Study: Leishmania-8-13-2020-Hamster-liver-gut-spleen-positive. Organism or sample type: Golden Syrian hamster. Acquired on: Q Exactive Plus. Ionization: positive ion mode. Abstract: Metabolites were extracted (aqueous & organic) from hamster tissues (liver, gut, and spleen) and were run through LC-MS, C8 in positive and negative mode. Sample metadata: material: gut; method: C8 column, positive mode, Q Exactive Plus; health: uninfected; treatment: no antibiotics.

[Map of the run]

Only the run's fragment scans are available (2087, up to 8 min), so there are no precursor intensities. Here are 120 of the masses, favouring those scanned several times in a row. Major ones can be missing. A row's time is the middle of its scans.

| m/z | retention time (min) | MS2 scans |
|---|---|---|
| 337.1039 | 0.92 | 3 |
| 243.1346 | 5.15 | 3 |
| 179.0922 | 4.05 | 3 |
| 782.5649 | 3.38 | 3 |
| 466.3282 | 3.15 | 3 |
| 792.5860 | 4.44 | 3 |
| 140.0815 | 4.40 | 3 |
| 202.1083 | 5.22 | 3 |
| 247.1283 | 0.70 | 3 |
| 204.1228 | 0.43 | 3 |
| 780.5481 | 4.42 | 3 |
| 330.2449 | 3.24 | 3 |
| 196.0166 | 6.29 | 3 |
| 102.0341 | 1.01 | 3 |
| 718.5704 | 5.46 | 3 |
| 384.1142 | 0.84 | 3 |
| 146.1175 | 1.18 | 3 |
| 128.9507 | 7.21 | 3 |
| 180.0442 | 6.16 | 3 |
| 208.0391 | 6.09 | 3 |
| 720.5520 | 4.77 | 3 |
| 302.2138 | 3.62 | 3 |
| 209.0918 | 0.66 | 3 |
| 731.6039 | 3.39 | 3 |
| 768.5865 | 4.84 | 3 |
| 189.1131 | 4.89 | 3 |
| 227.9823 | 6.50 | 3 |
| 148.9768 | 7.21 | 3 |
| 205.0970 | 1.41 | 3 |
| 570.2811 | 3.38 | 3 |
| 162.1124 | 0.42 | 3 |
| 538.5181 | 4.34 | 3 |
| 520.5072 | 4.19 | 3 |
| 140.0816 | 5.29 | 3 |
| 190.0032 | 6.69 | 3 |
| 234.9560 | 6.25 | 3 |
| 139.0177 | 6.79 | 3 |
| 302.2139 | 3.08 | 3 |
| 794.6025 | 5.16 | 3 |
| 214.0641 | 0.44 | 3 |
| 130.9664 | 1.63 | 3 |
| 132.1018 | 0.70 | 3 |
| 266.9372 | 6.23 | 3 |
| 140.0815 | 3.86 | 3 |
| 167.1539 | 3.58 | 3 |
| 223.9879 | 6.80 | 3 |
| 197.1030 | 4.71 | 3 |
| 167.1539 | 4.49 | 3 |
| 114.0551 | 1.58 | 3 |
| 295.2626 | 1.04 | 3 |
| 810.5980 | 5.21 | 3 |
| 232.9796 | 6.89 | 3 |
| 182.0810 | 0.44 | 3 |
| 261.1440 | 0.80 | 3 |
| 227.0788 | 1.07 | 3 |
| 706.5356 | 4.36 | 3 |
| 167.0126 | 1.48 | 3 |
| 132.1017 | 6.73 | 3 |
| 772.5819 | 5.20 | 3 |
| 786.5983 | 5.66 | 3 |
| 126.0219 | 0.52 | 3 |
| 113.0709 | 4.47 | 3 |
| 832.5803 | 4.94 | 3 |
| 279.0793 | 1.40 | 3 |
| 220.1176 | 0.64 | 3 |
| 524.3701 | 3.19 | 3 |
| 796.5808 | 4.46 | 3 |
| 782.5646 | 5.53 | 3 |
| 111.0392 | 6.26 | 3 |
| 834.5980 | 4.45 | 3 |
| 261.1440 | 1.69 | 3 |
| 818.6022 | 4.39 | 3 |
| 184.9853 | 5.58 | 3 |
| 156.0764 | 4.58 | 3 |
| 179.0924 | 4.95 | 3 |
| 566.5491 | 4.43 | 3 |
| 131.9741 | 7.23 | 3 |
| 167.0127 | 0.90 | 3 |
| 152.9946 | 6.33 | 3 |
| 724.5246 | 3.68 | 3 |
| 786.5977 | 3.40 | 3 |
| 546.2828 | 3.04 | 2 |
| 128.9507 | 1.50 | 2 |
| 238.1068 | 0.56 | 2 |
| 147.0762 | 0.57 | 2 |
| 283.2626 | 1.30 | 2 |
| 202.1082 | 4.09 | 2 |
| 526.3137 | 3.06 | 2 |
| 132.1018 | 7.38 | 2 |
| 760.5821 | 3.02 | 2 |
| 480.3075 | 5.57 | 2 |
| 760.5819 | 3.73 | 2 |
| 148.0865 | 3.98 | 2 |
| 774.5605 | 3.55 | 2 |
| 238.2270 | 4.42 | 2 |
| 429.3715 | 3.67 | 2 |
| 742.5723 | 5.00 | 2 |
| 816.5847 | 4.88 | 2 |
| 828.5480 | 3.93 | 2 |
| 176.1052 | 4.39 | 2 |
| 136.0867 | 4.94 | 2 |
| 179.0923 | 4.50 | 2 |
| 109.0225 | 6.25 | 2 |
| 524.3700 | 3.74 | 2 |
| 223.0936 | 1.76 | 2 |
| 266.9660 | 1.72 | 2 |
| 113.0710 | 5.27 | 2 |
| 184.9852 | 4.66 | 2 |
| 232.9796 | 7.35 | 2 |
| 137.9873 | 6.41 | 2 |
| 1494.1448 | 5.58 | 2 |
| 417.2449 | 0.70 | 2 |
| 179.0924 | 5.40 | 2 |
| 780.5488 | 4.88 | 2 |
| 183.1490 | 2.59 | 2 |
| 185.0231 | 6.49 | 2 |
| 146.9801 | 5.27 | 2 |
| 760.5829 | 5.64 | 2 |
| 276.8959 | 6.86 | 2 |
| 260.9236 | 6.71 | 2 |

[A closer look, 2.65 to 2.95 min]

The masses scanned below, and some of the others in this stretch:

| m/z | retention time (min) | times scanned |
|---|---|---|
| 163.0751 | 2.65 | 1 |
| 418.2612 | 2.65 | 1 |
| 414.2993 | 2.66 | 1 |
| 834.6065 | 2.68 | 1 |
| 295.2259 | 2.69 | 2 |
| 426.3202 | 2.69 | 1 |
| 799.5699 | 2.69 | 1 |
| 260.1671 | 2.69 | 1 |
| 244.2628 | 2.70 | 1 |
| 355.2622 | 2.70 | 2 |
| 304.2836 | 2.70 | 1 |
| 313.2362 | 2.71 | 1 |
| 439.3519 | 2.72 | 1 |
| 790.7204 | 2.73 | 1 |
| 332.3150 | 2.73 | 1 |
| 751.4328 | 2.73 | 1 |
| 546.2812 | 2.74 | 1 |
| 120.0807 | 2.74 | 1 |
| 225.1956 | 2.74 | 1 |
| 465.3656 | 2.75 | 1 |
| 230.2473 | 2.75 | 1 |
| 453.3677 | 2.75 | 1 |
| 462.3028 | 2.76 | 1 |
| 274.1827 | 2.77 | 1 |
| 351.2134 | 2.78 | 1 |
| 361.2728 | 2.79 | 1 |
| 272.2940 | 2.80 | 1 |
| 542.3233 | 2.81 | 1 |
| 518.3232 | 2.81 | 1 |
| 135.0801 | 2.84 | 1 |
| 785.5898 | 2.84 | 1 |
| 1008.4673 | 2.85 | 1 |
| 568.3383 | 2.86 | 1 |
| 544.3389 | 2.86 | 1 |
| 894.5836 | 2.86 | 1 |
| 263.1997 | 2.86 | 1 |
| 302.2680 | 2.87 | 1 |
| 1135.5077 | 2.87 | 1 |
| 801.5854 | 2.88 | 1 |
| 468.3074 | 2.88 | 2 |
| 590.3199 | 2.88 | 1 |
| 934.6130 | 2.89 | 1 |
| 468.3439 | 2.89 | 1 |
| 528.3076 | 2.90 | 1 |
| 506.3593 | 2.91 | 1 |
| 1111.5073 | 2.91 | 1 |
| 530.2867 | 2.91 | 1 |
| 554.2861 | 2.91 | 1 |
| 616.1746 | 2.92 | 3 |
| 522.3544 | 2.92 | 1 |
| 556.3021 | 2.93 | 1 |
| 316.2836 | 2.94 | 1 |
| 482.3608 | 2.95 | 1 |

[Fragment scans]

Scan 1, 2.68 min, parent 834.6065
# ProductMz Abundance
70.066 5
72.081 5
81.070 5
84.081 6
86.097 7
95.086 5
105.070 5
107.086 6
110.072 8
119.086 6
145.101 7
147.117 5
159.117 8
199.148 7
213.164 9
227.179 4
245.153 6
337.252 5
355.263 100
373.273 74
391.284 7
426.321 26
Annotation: [2M+NH4]+ of C24H40O5; best candidate, uncertain: cholic acid, CC(CCC(=O)O)C1CCC2C3C(O)CC4CC(O)CCC4(C)C3CC(O)C12C. (p = 0.53). Likely class: Steroids and steroid derivatives. Another ion of the same compound would help confirm this.
Peak assignments:
m/z 70.066 C4H8N+
m/z 72.081 C4H10N+
m/z 81.070 C6H9+
m/z 84.081 C5H10N+
m/z 86.097 C5H12N+
m/z 95.086 C7H11+
m/z 105.070 C8H9+
m/z 107.086 C8H11+
m/z 119.086 C9H11+
m/z 145.101 C11H13+
m/z 147.117 C11H15+
m/z 159.117 C12H15+
m/z 199.148 C15H19+
m/z 213.164 C16H21+
m/z 227.179 C17H23+
m/z 245.153 C16H21O2+
m/z 337.252 C24H33O+
m/z 355.263 C24H35O2+
m/z 373.273 C24H37O3+
m/z 391.284 C24H39O4+
m/z 426.321 C24H44NO5+

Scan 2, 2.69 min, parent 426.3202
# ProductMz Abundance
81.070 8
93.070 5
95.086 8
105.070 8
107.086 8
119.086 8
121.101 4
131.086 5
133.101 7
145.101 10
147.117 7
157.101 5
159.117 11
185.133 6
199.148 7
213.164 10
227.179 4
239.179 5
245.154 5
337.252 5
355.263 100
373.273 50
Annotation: Comes out with scan 1, and the two masses fit one molecule, C24H40O5, as [2M+NH4]+ there and [M+NH4]+ here. Neutral formula C24H40O5 ([M+NH4]+); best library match cholic acid, SMILES OC1CC2C(C(O)CC3CC(O)CCC32C)C2CCC(C(C)CCC(=O)O)C12C. A positional isomer or stereoisomer could give the same spectrum. (Steroids and steroid derivatives).
Peak assignments:
m/z 81.070 C6H9+
m/z 93.070 C7H9+
m/z 95.086 C7H11+
m/z 105.070 C8H9+
m/z 107.086 C8H11+
m/z 119.086 C9H11+
m/z 121.101 C9H13+
m/z 131.086 C10H11+
m/z 133.101 C10H13+
m/z 145.101 C11H13+
m/z 147.117 C11H15+
m/z 157.101 C12H13+
m/z 159.117 C12H15+
m/z 185.133 C14H17+
m/z 199.148 C15H19+
m/z 213.164 C16H21+
m/z 227.179 C17H23+
m/z 355.263 C24H35O2+
m/z 373.273 C24H37O3+ loss of 2 H2O + NH3

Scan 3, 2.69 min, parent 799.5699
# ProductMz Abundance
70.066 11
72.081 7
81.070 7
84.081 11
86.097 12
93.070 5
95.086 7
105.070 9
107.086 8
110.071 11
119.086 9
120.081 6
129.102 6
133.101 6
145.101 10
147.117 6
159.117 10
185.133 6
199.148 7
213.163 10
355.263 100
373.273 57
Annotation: Low-mass fragments fit 159.117 C12H15+, 147.117 C11H15+, 145.101 C11H13+, 133.101 C10H13+, 120.081 C8H10N+, 119.086 C9H11+, 110.071 C5H8N3+, 107.086 C8H11+, 105.070 C8H9+, 95.086 C7H11+, 93.070 C7H9+, 86.097 C5H12N+, 84.081 C5H10N+, 81.070 C6H9+, 72.081 C4H10N+, 70.066 C4H8N+.

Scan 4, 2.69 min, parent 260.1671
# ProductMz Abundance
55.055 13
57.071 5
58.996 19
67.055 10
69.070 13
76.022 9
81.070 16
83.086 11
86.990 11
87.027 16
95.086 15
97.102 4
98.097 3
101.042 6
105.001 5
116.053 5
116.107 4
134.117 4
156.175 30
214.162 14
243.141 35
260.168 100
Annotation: [M+H]+ of C13H25NO2S; best candidate, uncertain: 2-nonyl-1,3-thiazolidine-4-carboxylic acid, CCCCCCCCCC1NC(C(=O)O)CS1. (p = 0.57). Likely class: Carboxylic acids and derivatives.
Peak assignments:
m/z 55.055 C4H7+
m/z 57.071 C4H9+
m/z 58.996 C2H3S+
m/z 67.055 C5H7+
m/z 69.070 C5H9+
m/z 76.022 C2H6NS+
m/z 81.070 C6H9+
m/z 83.086 C6H11+
m/z 86.990 C3H3OS+
m/z 87.027 C4H7S+
m/z 95.086 C7H11+
m/z 97.102 C7H13+
m/z 98.097 C6H12N+
m/z 101.042 C5H9S+
m/z 105.001 C3H5O2S+
m/z 116.053 C5H10NS+
m/z 116.107 C6H14NO+
m/z 134.117 C6H16NO2+
m/z 156.175 C10H22N+
m/z 214.162 C12H24NS+ loss of CH2O2
m/z 243.141 C13H23O2S+ loss of NH3
m/z 260.168 C13H26NO2S+ (precursor)
Chance of each structure for C13H25NO2S [M+H]+:
2-nonyl-1,3-thiazolidine-4-carboxylic acid, CCCCCCCCCC1NC(C(=O)O)CS1 (0.57)
something else (0.43)

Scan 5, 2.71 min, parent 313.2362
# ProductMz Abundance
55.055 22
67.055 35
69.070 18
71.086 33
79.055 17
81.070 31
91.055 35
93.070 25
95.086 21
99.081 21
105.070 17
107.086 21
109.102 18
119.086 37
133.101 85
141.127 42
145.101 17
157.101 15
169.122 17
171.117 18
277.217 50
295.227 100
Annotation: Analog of FA 18:3;O; mass difference +18.0106, +H2O. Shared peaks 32, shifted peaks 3. That gives C18H33O4+. The scaffold is a hypothesis.
Peak assignments:
m/z 55.055 C4H7+
m/z 67.055 C5H7+
m/z 69.070 C5H9+
m/z 71.086 C5H11+
m/z 79.055 C6H7+
m/z 81.070 C6H9+
m/z 91.055 C7H7+
m/z 93.070 C7H9+
m/z 95.086 C7H11+
m/z 99.081 C6H11O+
m/z 105.070 C8H9+
m/z 107.086 C8H11+
m/z 109.102 C8H13+
m/z 119.086 C9H11+
m/z 133.101 C10H13+
m/z 141.127 C9H17O+
m/z 145.101 C11H13+
m/z 169.122 C10H17O2+
m/z 171.117 C13H15+
m/z 277.217 C18H29O2+ loss of 2 H2O
m/z 295.227 C18H31O3+ loss of H2O

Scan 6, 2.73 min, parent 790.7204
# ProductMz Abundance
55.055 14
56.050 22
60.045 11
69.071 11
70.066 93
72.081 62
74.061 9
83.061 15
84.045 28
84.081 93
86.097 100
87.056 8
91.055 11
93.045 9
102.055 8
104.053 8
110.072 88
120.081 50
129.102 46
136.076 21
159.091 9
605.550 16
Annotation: Low-mass fragments fit 159.091 C10H11N2+, 120.081 C8H10N+, 110.072 C5H8N3+, 102.055 C4H8NO2+, 93.045 C5H5N2+, 91.055 C7H7+, 87.056 C3H7N2O+, 86.097 C5H12N+, 84.081 C5H10N+, 84.045 C4H6NO+, 83.061 C4H7N2+, 74.061 C3H8NO+, 72.081 C4H10N+, 70.066 C4H8N+, 69.071 C5H9+, 60.045 C2H6NO+, 56.050 C3H6N+, 55.055 C4H7+.

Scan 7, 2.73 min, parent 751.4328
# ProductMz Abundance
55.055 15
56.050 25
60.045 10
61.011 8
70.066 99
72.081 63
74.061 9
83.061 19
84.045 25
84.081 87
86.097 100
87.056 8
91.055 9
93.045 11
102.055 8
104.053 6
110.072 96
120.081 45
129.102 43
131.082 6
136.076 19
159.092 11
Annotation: Low-mass fragments fit 159.092 C10H11N2+, 131.082 C5H11N2O2+, 120.081 C8H10N+, 110.072 C5H8N3+, 102.055 C4H8NO2+, 93.045 C5H5N2+, 91.055 C7H7+, 87.056 C3H7N2O+, 86.097 C5H12N+, 84.081 C5H10N+, 84.045 C4H6NO+, 83.061 C4H7N2+, 74.061 C3H8NO+, 72.081 C4H10N+, 70.066 C4H8N+, 60.045 C2H6NO+, 56.050 C3H6N+, 55.055 C4H7+.

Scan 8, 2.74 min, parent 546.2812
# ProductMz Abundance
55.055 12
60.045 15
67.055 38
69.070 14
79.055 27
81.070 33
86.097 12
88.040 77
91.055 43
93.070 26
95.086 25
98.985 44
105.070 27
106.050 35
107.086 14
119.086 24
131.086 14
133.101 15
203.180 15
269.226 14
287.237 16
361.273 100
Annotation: Probably LPS 20:4, C26H44NO9P, as [M+H]+. (p = 0.90).
Peak assignments:
m/z 55.055 C4H7+
m/z 60.045 C2H6NO+
m/z 67.055 C5H7+
m/z 69.070 C5H9+
m/z 79.055 C6H7+
m/z 81.070 C6H9+
m/z 86.097 C5H12N+
m/z 88.040 C3H6NO2+
m/z 91.055 C7H7+
m/z 93.070 C7H9+
m/z 95.086 C7H11+
m/z 98.985 H4O4P+
m/z 105.070 C8H9+
m/z 106.050 C3H8NO3+
m/z 107.086 C8H11+
m/z 119.086 C9H11+
m/z 131.086 C10H11+
m/z 133.101 C10H13+
m/z 203.180 C15H23+
m/z 269.226 C20H29+
m/z 287.237 C20H31O+
m/z 361.273 C23H37O3+

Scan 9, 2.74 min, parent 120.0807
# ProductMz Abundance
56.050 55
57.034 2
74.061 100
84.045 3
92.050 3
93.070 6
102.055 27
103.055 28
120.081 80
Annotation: Ion formula C8H10N+; adduct and structure open. This scan alone may not settle the call.

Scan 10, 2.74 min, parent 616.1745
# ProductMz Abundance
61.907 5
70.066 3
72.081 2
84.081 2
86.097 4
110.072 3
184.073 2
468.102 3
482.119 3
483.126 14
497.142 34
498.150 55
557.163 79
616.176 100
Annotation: Candidate ion formulas, none certain: C40H26NO6+ 0.10.

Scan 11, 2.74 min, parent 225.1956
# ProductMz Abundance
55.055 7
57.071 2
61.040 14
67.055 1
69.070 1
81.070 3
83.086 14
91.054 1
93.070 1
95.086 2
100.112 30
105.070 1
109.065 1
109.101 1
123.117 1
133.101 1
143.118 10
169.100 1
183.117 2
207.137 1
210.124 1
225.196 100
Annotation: Level 3: C13H24N2O | [M+H]+ | Dicyclohexylurea or isomer | O=C(NC1CCCCC1)NC1CCCCC1. Compound class: Organic acids and derivatives > Organic carbonic acids and derivatives.
Peak assignments:
m/z 55.055 C4H7+
m/z 83.086 C6H11+
m/z 100.112 C6H14N+
m/z 143.118 C7H15N2O+ loss of C6H10
m/z 225.196 C13H25N2O+ (precursor)

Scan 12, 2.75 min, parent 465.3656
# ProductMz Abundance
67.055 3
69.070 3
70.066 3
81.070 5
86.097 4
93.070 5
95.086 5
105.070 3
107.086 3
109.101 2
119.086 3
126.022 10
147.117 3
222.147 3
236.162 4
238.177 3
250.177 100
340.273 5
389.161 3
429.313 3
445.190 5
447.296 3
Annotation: Low-mass fragments fit 93.070 C7H9+, 81.070 C6H9+.

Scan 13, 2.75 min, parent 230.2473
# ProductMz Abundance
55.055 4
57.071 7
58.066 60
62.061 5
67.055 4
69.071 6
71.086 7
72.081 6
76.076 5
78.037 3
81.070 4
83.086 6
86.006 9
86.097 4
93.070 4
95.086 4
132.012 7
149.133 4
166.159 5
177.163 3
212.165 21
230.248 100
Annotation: Ion formula C14H32NO+; adduct and structure open. (p = 0.97).
Peak assignments:
m/z 55.055 C4H7+
m/z 57.071 C4H9+
m/z 58.066 C3H8N+
m/z 62.061 C2H8NO+
m/z 67.055 C5H7+
m/z 69.071 C5H9+
m/z 71.086 C5H11+
m/z 72.081 C4H10N+
m/z 76.076 C3H10NO+
m/z 81.070 C6H9+
m/z 83.086 C6H11+
m/z 86.097 C5H12N+
m/z 95.086 C7H11+
m/z 230.248 C14H32NO+ (precursor)

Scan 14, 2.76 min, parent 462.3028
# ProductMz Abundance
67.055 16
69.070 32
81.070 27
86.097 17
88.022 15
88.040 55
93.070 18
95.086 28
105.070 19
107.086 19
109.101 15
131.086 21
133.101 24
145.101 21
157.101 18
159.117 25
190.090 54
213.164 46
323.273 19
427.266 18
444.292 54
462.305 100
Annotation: Candidate ion formulas, none certain: C27H44NO3S+ 0.87. Under C27H44NO3S+: fragments: 444.292 C27H42NO2S+, 323.273 C24H35+, 213.164 C16H21+, 190.090 C8H16NO2S+, 159.117 C12H15+, 157.101 C12H13+, 145.101 C11H13+, 133.101 C10H13+, 131.086 C10H11+, 109.101 C8H13+, 107.086 C8H11+, 105.070 C8H9+, 95.086 C7H11+, 93.070 C7H9+, 88.040 C3H6NO2+, 88.022 C3H6NS+, 86.097 C5H12N+, 81.070 C6H9+, 69.070 C5H9+, 67.055 C5H7+.

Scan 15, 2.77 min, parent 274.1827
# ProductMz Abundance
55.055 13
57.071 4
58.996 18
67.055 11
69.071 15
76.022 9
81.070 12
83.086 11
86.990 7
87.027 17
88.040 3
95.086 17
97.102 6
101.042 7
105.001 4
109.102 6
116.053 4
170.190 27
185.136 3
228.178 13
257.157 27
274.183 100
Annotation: [M+H]+ of C14H27NO2S; a weak lead is 2-decyl-1,3-thiazolidine-4-carboxylic acid, CCCCCCCCCCC1NC(C(=O)O)CS1 or something close to it. (p = 0.59). Likely class: Carboxylic acids and derivatives.
Peak assignments:
m/z 55.055 C4H7+
m/z 57.071 C4H9+
m/z 58.996 C2H3S+
m/z 67.055 C5H7+
m/z 69.071 C5H9+
m/z 76.022 C2H6NS+
m/z 81.070 C6H9+
m/z 83.086 C6H11+
m/z 86.990 C3H3OS+
m/z 87.027 C4H7S+
m/z 88.040 C3H6NO2+
m/z 95.086 C7H11+
m/z 97.102 C7H13+
m/z 101.042 C5H9S+
m/z 105.001 C3H5O2S+
m/z 109.102 C8H13+
m/z 116.053 C5H10NS+
m/z 170.190 C11H24N+
m/z 185.136 C11H21S+ loss of C3H7NO2
m/z 228.178 C13H26NS+ loss of CH2O2
m/z 257.157 C14H25O2S+ loss of NH3
m/z 274.183 C14H28NO2S+ (precursor)

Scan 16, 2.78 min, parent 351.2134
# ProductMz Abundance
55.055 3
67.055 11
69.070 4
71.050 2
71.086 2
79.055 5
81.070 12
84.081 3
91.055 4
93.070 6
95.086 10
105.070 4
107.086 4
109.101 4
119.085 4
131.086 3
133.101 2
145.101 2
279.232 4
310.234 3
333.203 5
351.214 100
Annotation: Low-mass fragments fit 145.101 C11H13+, 133.101 C10H13+, 131.086 C10H11+, 119.085 C9H11+, 109.101 C8H13+, 107.086 C8H11+, 105.070 C8H9+, 95.086 C7H11+, 93.070 C7H9+, 91.055 C7H7+, 84.081 C5H10N+, 81.070 C6H9+, 79.055 C6H7+, 71.086 C5H11+, 71.050 C4H7O+, 69.070 C5H9+, 67.055 C5H7+, 55.055 C4H7+. Candidate ion formulas, none certain: C15H31N2O7+ 0.10.

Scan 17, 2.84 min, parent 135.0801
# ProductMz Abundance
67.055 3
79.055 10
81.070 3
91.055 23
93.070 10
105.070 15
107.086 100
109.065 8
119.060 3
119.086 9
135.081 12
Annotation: Ion formula C9H11O+; adduct and structure open. May be an in-source fragment. (p = 1.00).
Peak assignments:
m/z 79.055 C6H7+ loss of C3H4O
m/z 91.055 C7H7+ loss of C2H4O
m/z 93.070 C7H9+ loss of C2H2O
m/z 105.070 C8H9+ loss of CH2O
m/z 107.086 C8H11+ loss of CO
m/z 109.065 C7H9O+ loss of C2H2
m/z 135.081 C9H11O+ (precursor)

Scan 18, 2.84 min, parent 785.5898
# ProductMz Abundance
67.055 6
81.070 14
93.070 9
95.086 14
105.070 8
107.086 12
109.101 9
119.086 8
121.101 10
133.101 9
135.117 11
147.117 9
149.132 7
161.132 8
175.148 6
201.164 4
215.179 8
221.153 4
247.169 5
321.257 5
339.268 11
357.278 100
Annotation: Ion formula C48H81O8+; adduct and structure open. (p = 1.00). Likely class: Steroids and steroid derivatives.
Peak assignments:
m/z 67.055 C5H7+
m/z 81.070 C6H9+
m/z 93.070 C7H9+
m/z 95.086 C7H11+
m/z 105.070 C8H9+
m/z 107.086 C8H11+
m/z 109.101 C8H13+
m/z 119.086 C9H11+
m/z 121.101 C9H13+
m/z 133.101 C10H13+
m/z 135.117 C10H15+
m/z 147.117 C11H15+
m/z 149.132 C11H17+
m/z 161.132 C12H17+
m/z 175.148 C13H19+
m/z 201.164 C15H21+
m/z 215.179 C16H23+
m/z 221.153 C14H21O2+
m/z 247.169 C16H23O2+
m/z 321.257 C24H33+
m/z 339.268 C24H35O+
m/z 357.278 C24H37O2+

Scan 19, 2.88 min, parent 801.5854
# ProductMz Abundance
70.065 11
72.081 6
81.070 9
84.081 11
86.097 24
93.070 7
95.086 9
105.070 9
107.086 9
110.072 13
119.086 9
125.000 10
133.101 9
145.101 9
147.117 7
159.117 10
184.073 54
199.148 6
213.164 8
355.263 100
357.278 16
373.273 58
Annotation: Low-mass fragments fit 159.117 C12H15+, 147.117 C11H15+, 145.101 C11H13+, 133.101 C10H13+, 119.086 C9H11+, 110.072 C5H8N3+, 107.086 C8H11+, 105.070 C8H9+, 95.086 C7H11+, 93.070 C7H9+, 86.097 C5H12N+, 84.081 C5H10N+, 81.070 C6H9+, 72.081 C4H10N+, 70.065 C4H8N+.

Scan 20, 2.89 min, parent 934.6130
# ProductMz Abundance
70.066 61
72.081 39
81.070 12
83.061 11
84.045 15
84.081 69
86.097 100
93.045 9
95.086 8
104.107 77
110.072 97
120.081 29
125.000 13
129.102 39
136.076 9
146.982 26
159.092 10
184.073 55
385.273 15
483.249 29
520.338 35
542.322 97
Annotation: Low-mass fragments fit 159.092 C10H11N2+, 136.076 C8H10NO+, 120.081 C8H10N+, 110.072 C5H8N3+, 104.107 C5H14NO+, 95.086 C7H11+, 93.045 C5H5N2+, 86.097 C5H12N+, 84.081 C5H10N+, 84.045 C4H6NO+, 83.061 C4H7N2+, 81.070 C6H9+, 72.081 C4H10N+, 70.066 C4H8N+.

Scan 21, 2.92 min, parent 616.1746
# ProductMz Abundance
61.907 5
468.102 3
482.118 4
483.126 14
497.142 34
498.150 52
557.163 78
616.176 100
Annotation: Candidate ion formulas, none certain: C40H26NO6+ 0.12.

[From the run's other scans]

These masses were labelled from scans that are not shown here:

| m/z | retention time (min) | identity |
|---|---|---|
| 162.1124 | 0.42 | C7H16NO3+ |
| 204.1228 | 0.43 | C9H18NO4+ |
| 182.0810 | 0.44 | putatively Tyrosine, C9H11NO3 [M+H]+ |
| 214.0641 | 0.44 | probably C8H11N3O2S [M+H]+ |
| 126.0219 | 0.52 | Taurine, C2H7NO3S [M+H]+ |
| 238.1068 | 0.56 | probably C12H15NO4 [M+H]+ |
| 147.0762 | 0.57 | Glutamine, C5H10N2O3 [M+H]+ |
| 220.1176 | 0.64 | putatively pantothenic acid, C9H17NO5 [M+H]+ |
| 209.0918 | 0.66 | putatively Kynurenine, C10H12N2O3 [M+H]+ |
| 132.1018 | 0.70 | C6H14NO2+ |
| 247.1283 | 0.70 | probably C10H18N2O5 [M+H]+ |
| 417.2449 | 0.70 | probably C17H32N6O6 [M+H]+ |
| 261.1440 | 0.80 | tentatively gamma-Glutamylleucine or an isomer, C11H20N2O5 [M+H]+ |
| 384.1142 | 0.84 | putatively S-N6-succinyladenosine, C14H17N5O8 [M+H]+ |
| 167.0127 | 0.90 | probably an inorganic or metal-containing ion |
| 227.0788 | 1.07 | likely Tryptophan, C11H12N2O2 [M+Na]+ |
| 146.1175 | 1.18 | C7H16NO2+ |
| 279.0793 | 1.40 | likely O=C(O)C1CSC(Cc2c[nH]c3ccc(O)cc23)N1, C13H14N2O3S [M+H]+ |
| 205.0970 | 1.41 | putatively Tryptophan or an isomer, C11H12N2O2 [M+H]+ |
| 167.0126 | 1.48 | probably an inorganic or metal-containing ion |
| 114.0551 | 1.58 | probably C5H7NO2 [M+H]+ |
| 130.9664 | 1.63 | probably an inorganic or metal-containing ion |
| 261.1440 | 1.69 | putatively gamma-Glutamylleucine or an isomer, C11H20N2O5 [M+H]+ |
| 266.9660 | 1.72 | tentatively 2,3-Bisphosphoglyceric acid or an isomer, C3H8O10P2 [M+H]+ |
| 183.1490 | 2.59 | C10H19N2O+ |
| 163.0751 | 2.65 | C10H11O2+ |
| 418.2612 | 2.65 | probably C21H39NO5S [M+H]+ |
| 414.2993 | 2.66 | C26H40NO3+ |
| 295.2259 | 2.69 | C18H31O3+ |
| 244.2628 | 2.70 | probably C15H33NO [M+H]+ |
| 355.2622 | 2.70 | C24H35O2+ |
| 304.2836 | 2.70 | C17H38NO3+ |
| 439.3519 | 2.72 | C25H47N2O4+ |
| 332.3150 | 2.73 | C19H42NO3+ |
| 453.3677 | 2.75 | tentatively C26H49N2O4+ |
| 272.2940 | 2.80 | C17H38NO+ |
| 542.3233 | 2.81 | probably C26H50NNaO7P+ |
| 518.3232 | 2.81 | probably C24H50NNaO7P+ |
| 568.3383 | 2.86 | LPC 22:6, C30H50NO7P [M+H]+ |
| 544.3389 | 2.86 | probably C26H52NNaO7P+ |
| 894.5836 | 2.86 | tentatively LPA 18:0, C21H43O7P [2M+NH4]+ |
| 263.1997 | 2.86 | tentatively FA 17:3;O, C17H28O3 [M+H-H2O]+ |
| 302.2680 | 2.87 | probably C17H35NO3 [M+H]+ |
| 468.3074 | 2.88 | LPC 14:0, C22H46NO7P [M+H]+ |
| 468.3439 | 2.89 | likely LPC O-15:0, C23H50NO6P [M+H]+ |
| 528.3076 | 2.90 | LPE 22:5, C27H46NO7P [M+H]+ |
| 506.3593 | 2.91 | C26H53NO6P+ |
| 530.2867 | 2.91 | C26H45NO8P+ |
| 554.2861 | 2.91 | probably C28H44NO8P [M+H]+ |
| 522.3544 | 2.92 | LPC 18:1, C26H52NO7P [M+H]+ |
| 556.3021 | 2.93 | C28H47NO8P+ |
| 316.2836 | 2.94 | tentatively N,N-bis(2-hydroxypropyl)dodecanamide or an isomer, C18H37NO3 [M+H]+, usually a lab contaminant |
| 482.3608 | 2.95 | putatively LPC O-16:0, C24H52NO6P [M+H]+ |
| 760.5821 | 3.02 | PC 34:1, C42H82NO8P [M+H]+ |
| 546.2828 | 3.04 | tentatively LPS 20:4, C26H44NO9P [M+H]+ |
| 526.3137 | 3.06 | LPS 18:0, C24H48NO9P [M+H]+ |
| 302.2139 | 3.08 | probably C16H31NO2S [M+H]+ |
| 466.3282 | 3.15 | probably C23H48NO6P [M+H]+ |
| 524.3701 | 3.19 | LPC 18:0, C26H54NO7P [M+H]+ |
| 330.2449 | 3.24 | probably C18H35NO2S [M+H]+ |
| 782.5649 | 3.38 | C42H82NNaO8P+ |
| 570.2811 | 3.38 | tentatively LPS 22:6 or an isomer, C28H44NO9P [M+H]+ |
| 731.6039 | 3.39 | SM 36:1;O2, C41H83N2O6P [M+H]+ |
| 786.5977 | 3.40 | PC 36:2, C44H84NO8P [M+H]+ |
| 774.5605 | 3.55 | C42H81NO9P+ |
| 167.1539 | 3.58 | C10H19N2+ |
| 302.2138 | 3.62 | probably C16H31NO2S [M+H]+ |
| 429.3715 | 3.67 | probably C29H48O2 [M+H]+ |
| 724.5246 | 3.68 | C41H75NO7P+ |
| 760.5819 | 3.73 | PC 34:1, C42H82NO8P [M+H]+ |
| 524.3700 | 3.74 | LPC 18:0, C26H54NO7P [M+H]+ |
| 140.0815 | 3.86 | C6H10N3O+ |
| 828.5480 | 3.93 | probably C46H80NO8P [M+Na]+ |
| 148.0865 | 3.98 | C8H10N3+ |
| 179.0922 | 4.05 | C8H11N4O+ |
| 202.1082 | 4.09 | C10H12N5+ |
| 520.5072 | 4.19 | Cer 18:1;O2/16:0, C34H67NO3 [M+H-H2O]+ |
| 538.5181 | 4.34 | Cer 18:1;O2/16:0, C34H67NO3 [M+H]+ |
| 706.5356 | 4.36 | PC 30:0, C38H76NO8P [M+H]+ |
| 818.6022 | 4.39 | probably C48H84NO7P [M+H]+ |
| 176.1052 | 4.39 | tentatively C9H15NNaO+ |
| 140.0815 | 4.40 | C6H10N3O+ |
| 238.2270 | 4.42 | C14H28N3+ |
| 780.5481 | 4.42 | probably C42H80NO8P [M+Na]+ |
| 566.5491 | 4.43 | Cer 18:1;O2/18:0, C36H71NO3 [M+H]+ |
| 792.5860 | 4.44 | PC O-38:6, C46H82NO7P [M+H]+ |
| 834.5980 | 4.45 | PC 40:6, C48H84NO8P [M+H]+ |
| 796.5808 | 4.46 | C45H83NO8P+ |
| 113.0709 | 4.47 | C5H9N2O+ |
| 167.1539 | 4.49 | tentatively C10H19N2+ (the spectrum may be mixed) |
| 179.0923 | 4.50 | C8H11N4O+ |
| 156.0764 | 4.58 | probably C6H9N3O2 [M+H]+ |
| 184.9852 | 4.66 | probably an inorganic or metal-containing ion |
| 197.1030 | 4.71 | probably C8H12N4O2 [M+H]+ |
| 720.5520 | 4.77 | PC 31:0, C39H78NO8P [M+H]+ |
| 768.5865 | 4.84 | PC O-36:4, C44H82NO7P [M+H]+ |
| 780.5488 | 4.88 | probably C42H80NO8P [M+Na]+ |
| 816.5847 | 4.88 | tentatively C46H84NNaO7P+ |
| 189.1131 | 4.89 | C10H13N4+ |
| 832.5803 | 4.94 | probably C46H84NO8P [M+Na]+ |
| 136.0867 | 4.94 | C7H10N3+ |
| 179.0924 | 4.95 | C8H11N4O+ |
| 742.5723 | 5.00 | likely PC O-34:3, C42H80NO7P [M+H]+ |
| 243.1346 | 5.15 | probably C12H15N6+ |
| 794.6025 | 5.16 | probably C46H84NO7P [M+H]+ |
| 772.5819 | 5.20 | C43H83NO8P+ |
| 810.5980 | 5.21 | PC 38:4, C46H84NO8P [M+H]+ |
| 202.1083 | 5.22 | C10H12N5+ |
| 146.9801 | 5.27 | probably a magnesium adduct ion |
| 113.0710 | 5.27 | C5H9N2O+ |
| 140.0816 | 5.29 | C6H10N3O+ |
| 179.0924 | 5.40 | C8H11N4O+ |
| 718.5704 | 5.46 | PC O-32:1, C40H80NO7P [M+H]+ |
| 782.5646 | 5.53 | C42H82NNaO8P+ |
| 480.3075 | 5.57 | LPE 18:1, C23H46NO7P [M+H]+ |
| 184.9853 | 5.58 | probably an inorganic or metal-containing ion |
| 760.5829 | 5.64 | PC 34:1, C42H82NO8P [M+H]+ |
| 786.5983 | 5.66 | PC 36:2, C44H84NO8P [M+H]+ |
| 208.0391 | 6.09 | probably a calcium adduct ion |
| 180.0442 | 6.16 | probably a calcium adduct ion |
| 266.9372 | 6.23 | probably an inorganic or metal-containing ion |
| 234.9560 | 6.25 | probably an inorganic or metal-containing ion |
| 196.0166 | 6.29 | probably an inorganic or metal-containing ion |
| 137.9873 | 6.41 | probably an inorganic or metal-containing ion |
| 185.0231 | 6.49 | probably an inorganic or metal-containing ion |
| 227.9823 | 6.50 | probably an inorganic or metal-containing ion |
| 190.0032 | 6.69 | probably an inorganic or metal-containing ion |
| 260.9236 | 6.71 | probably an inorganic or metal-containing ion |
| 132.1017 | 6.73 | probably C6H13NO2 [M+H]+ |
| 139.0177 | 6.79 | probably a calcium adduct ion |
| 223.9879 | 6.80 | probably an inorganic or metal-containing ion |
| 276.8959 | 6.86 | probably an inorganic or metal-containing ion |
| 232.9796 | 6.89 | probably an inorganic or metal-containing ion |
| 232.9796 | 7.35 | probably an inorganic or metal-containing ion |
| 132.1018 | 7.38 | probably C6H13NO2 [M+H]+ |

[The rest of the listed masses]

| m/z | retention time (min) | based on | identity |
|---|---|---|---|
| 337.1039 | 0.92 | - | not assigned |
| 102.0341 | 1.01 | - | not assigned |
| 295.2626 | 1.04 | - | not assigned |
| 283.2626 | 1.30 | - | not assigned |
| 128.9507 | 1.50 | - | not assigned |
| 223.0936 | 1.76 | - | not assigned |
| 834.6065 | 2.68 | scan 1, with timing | probably [2M+NH4]+ of the molecule that gives 426.3202 (putatively cholic acid) |
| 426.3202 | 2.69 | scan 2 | putatively cholic acid, C24H40O5 [M+NH4]+ |
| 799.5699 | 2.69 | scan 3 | not assigned |
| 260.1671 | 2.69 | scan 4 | tentatively 2-nonyl-1,3-thiazolidine-4-carboxylic acid, C13H25NO2S [M+H]+ |
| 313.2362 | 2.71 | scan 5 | C18H33O4+ |
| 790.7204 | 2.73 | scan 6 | not assigned |
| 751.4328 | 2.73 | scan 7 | not assigned |
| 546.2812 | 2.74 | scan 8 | likely LPS 20:4, C26H44NO9P [M+H]+ |
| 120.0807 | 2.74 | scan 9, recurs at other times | probably C8H10N+ (perhaps background, or a peak's tail) |
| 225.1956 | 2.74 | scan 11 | tentatively Dicyclohexylurea or an isomer, C13H24N2O [M+H]+, usually a lab contaminant |
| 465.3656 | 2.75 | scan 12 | not assigned |
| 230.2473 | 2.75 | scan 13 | C14H32NO+ |
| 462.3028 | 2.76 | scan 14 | not assigned |
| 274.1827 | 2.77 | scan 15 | tentatively 2-decyl-1,3-thiazolidine-4-carboxylic acid or an isomer, C14H27NO2S [M+H]+ |
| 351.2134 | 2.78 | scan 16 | not assigned |
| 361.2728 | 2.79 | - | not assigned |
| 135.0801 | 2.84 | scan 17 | C9H11O+ |
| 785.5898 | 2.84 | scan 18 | C48H81O8+ |
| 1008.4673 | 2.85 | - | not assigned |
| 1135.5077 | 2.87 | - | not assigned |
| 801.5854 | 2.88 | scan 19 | not assigned |
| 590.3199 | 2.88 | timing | probably [M+Na]+ of the molecule that gives 568.3383 (LPC 22:6) |
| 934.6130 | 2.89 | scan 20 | not assigned |
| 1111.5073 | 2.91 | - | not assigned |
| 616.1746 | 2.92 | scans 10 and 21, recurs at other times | not assigned (perhaps background, or a peak's tail) |
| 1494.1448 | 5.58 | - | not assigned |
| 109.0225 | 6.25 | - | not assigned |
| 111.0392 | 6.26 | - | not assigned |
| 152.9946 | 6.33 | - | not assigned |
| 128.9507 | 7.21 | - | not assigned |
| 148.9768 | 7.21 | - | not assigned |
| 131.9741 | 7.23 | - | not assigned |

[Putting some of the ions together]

- At 2.69 min, 2 masses probably come from one molecule, putatively cholic acid (C24H40O5): 426.3202 [M+NH4]+ and 834.6065 [2M+NH4]+.
- At 2.86 min, 2 masses probably come from one molecule, LPC 22:6 (C30H50NO7P): 568.3383 [M+H]+ and 590.3199 [M+Na]+.